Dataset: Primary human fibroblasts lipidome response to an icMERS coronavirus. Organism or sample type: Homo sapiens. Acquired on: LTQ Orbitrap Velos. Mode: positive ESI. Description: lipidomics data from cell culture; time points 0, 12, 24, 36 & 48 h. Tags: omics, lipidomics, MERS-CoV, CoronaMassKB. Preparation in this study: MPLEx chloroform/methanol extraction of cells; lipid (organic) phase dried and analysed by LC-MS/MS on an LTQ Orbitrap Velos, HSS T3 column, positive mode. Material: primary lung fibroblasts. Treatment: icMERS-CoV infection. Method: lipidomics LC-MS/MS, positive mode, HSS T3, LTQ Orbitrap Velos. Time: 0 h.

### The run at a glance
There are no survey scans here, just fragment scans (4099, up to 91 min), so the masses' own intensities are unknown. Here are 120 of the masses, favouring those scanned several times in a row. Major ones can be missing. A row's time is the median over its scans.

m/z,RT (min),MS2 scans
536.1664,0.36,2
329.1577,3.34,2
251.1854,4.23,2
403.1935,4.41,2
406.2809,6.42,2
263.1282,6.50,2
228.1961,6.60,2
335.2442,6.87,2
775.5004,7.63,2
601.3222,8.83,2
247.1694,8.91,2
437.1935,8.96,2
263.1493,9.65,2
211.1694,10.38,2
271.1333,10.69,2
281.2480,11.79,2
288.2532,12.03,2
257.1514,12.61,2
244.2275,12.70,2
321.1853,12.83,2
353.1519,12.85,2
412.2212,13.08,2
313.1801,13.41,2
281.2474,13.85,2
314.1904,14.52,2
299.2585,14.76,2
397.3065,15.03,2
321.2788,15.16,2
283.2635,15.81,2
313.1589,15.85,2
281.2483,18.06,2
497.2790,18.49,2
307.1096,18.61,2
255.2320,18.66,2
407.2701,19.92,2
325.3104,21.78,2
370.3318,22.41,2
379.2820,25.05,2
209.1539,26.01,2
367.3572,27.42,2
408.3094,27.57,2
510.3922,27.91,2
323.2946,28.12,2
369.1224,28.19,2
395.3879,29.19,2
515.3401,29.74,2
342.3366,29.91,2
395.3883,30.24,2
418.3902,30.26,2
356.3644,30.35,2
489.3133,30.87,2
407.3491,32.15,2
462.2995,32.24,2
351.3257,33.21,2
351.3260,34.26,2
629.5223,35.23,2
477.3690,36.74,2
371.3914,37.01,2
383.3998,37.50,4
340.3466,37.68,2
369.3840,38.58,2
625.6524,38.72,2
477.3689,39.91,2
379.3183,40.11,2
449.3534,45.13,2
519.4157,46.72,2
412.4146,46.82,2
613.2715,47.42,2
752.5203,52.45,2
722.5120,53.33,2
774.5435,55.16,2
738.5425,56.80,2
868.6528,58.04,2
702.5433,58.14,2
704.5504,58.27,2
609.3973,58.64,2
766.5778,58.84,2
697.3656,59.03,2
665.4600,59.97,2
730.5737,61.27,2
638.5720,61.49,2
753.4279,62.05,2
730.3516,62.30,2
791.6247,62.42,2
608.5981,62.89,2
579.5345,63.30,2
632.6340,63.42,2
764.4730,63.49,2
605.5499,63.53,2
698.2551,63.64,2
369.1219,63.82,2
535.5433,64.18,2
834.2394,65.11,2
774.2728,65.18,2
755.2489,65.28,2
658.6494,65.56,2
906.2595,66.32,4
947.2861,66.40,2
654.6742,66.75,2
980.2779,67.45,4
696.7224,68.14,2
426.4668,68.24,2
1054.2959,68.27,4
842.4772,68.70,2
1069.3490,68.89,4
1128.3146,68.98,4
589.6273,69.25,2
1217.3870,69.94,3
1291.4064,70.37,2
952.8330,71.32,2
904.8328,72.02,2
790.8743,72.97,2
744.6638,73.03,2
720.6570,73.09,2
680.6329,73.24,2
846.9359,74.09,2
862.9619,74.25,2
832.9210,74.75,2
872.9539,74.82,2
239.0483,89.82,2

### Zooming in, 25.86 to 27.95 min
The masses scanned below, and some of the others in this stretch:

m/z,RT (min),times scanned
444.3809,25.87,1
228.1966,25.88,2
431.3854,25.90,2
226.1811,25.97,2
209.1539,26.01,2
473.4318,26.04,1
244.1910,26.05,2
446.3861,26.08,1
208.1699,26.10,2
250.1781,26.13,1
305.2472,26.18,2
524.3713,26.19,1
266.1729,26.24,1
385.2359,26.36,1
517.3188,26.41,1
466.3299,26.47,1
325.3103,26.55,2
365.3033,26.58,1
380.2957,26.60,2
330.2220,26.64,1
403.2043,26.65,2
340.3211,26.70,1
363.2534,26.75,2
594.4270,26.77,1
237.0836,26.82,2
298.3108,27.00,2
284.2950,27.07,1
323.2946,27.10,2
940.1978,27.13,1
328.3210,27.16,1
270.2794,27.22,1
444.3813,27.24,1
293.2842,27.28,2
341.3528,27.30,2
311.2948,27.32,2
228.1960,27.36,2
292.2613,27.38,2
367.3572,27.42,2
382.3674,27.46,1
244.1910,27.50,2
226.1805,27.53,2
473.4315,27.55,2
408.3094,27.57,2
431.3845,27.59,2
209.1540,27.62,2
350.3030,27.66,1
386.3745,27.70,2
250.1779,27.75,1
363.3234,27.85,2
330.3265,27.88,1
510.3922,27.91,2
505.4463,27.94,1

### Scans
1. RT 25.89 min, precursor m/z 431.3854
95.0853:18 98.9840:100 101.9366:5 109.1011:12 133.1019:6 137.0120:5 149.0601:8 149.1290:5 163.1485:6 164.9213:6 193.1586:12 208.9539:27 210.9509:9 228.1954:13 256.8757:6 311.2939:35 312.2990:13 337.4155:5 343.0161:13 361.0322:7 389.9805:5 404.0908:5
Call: Fragments with one fitting formula: 163.1485 C12H19+, 133.1019 C10H13+, 109.1011 C8H13+, 95.0853 C7H11+. No confident formula. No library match.

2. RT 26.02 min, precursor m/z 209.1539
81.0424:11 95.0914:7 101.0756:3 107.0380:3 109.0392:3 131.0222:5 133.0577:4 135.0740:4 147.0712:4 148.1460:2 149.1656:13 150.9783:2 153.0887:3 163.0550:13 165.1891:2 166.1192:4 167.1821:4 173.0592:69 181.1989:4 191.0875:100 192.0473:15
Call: Ion formula C13H21O2+; adduct and structure open. A better scan would help confirm this. Much of the strong signal is not assigned to this ion.

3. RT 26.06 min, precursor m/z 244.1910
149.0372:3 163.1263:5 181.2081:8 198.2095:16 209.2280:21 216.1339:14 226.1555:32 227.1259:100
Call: Best ion formula, uncertain: C13H26NO3+. A better scan would help confirm this. Much of the strong signal is not assigned to this ion.

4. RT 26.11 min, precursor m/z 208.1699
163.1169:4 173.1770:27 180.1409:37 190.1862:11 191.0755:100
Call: Best ion formula, uncertain: C13H22NO+. A better scan would help confirm this. Much of the strong signal is not assigned to this ion.

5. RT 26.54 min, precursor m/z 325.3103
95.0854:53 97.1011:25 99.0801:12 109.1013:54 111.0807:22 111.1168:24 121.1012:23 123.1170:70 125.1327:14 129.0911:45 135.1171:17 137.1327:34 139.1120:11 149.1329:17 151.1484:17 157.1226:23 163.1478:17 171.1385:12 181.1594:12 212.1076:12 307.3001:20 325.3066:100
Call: Ion C21H41O2+, likely [M+H]+ of C21H40O2; structure open. Confidence 0.90.
Peaks:
m/z 325.3066 precursor
m/z 307.3001 C21H39O+ loss of H2O
m/z 181.1594 C12H21O+
m/z 171.1385 C10H19O2+
m/z 163.1478 C12H19+
m/z 157.1226 C9H17O2+
m/z 151.1484 C11H19+
m/z 149.1329 C11H17+
m/z 139.1120 C9H15O+
m/z 137.1327 C10H17+
m/z 135.1171 C10H15+
m/z 129.0911 C7H13O2+
m/z 125.1327 C9H17+
m/z 123.1170 C9H15+
m/z 121.1012 C9H13+
m/z 111.1168 C8H15+
m/z 111.0807 C7H11O+
m/z 109.1013 C8H13+
m/z 99.0801 C6H11O+
m/z 97.1011 C7H13+
m/z 95.0854 C7H11+

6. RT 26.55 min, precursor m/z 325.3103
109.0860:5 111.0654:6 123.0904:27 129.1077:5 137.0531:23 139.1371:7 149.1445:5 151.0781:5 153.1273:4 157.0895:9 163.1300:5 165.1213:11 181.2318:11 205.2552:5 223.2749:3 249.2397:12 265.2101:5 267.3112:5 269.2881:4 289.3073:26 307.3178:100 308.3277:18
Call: Ion formula C21H41O2+; adduct and structure open. A better scan would help confirm this. Much of the strong signal is not assigned to this ion.

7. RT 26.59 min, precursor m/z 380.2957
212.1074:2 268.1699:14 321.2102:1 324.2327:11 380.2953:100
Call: Ion C26H38NO+, likely [M+H]+ of C26H37NO; structure open. Confidence 0.92.
Peaks:
m/z 380.2953 precursor
m/z 324.2327 C22H30NO+ loss of C4H8
m/z 268.1699 C18H22NO+
m/z 212.1074 C14H14NO+
Chance of each structure for C26H37NO [M+H]+:
2-phenyl-N-(2,4,6-tritert-butylphenyl)acetamide, CC(C)(C)c1cc(C(C)(C)C)c(NC(=O)Cc2ccccc2)c(C(C)(C)C)c1 22%
Cc1ccc(C(=O)Nc2c(C(C)(C)C)cc(C(C)(C)C)cc2C(C)(C)C)cc1 (in silico) 4%
none of these 74%

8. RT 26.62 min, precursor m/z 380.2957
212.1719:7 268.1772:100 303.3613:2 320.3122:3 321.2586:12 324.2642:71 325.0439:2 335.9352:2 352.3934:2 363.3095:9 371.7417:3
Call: Ion formula C26H38NO+; adduct and structure open. A better scan would help confirm this. Much of the strong signal is not assigned to this ion.

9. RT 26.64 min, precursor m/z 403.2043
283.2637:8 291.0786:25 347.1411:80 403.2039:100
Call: Best ion formula, uncertain: C23H32O4P+. Confidence 0.67.
Peaks:
m/z 403.2039 precursor
m/z 347.1411 C19H24O4P+ loss of C4H8
m/z 291.0786 C15H16O4P+
Chance of each structure for C23H31O4P [M+H]+:
Cc1cc2c(c(C(C)(C)C)c1)OP(=O)(O)Oc1c(cc(C)cc1C(C)(C)C)C2 40%
none of these 60%

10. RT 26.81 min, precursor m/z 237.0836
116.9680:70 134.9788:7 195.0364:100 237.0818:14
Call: Likely inorganic or metal-containing ion. Confidence 0.93.

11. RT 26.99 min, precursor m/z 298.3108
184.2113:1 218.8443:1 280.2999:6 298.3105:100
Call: Ion C19H40NO+, likely [M+H]+ of C19H39NO; structure open. Confidence 0.78.
Peaks:
m/z 298.3105 precursor
m/z 280.2999 C19H38N+ loss of H2O

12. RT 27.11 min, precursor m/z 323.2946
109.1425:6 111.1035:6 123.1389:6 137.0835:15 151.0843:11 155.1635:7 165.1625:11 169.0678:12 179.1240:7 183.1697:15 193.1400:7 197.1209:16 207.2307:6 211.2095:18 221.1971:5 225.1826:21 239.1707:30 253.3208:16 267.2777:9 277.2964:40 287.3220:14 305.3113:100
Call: Ion formula C21H39O2+; adduct and structure open. A better scan would help confirm this. Much of the strong signal is not assigned to this ion.

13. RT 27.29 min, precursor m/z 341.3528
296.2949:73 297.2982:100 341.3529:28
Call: Ion C21H45N2O+, likely [M+H]+ of C21H44N2O; structure open.

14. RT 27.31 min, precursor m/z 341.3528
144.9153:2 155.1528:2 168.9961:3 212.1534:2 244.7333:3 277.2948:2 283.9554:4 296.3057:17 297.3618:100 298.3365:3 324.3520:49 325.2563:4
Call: Best ion formula, uncertain: C21H45N2O+. A better scan would help confirm this.

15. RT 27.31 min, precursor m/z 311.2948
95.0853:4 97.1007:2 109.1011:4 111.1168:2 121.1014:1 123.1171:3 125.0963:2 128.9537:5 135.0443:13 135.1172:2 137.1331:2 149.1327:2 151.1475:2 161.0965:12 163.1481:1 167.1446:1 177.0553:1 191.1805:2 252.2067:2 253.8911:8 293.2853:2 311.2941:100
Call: Ion C20H39O2+, likely [M+H]+ of C20H38O2; structure open.

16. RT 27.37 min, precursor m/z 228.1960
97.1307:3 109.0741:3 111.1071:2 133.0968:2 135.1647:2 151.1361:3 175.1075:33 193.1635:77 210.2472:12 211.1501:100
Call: Best ion formula, uncertain: C13H26NO2+. Much of the strong signal is not assigned to this ion.

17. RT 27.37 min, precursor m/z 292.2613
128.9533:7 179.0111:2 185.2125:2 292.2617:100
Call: Best ion formula, uncertain: C17H35NNaO+. This ion alone may not settle the call.

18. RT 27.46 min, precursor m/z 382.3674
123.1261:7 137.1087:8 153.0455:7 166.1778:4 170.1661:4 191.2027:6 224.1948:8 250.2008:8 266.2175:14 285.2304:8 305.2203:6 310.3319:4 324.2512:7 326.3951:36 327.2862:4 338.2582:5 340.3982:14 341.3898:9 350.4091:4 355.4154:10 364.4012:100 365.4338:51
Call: Best ion formula, uncertain: C24H48NO2+. Much of the strong signal is not assigned to this ion.

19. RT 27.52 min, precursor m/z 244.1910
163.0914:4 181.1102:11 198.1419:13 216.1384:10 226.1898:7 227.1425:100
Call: Ion formula C13H26NO3+; adduct and structure open. A better scan would help confirm this. Much of the strong signal is not assigned to this ion.

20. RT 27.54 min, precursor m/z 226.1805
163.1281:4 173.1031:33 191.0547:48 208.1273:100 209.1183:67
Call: Ion formula C13H24NO2+; adduct and structure open. A better scan would help confirm this. Much of the strong signal is not assigned to this ion.

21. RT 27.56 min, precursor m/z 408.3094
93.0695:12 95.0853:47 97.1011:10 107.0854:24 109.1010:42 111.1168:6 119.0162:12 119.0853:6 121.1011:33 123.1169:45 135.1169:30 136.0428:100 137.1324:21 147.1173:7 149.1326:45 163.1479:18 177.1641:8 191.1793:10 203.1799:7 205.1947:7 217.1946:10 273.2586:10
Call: Fragments with one fitting formula: 163.1479 C12H19+, 149.1326 C11H17+, 147.1173 C11H15+, 137.1324 C10H17+, 135.1169 C10H15+, 123.1169 C9H15+, 121.1011 C9H13+, 119.0853 C9H11+, 111.1168 C8H15+, 109.1010 C8H13+, 107.0854 C8H11+, 97.1011 C7H13+, 95.0853 C7H11+, 93.0695 C7H9+. No confident formula. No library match.

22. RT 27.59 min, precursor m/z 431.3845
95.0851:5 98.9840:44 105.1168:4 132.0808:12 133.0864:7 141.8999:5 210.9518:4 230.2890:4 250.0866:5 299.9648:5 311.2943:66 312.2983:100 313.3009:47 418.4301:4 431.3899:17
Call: Fragments with one fitting formula: 133.0864 C6H13O3+, 132.0808 C9H10N+, 95.0851 C7H11+. No confident formula. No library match.

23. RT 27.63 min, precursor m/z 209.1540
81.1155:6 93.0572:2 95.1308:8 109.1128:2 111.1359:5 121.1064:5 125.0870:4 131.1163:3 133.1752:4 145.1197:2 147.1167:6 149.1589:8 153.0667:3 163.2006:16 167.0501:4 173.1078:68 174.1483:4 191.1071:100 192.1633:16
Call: Ion formula C13H21O2+; adduct and structure open. A better scan would help confirm this. Much of the strong signal is not assigned to this ion.

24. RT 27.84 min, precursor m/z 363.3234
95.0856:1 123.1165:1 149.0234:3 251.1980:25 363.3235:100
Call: Ion C22H44NaO2+, likely [M+Na]+ of C22H44O2; structure open. Confidence 0.78. Likely class: Fatty Acyls.
Peaks:
m/z 363.3235 precursor
m/z 251.1980 C14H28NaO2+

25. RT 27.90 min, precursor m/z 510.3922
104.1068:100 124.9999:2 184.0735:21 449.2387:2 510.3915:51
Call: Likely the lipid LPC O-18:0 (C26H56NO6P, [M+H]+). Confidence 0.75.
Peaks:
m/z 510.3915 precursor
m/z 184.0735 C5H15NO4P+
m/z 104.1068 C5H14NO+

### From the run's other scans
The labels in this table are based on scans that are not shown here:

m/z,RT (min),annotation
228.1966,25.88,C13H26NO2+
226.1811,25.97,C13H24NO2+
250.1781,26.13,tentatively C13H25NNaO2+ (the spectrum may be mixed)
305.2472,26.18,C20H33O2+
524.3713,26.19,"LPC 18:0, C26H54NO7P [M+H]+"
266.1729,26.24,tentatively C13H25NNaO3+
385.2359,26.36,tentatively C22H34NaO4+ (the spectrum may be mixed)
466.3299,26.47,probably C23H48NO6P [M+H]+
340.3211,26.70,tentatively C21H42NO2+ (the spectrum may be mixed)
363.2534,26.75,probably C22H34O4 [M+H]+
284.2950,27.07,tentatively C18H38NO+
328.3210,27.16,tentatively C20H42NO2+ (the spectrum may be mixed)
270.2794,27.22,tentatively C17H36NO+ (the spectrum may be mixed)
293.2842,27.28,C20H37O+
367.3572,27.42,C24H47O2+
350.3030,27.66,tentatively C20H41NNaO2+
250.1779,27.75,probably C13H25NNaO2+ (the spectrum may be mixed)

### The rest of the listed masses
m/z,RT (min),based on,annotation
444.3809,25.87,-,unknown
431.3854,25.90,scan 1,unknown
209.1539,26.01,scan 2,probably C13H21O2+ (the spectrum may be mixed)
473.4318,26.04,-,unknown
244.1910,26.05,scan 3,tentatively C13H26NO3+ (the spectrum may be mixed)
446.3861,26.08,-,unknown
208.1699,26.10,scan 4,tentatively C13H22NO+ (the spectrum may be mixed)
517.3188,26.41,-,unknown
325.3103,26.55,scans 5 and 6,probably C21H40O2 [M+H]+
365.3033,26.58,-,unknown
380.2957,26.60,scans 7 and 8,probably C26H37NO [M+H]+
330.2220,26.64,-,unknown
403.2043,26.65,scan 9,tentatively C23H32O4P+
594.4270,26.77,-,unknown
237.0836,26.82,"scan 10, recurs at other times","probably an inorganic or metal-containing ion (perhaps background, or a peak's tail)"
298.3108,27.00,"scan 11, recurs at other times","probably C19H39NO [M+H]+ (perhaps background, or a peak's tail)"
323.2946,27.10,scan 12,probably C21H39O2+ (the spectrum may be mixed)
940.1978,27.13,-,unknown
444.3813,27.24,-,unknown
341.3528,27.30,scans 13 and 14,probably C21H44N2O [M+H]+
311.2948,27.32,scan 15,probably C20H38O2 [M+H]+
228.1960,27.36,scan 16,tentatively C13H26NO2+ (the spectrum may be mixed)
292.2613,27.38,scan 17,tentatively C17H35NNaO+
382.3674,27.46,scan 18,tentatively C24H48NO2+ (the spectrum may be mixed)
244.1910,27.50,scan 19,probably C13H26NO3+ (the spectrum may be mixed)
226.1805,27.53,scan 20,probably C13H24NO2+ (the spectrum may be mixed)
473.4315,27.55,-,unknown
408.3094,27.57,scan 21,unknown
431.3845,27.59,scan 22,unknown
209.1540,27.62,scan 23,probably C13H21O2+ (the spectrum may be mixed)
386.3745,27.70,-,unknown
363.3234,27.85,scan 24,probably C22H44O2 [M+Na]+
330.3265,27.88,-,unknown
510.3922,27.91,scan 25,"likely LPC O-18:0, C26H56NO6P [M+H]+"
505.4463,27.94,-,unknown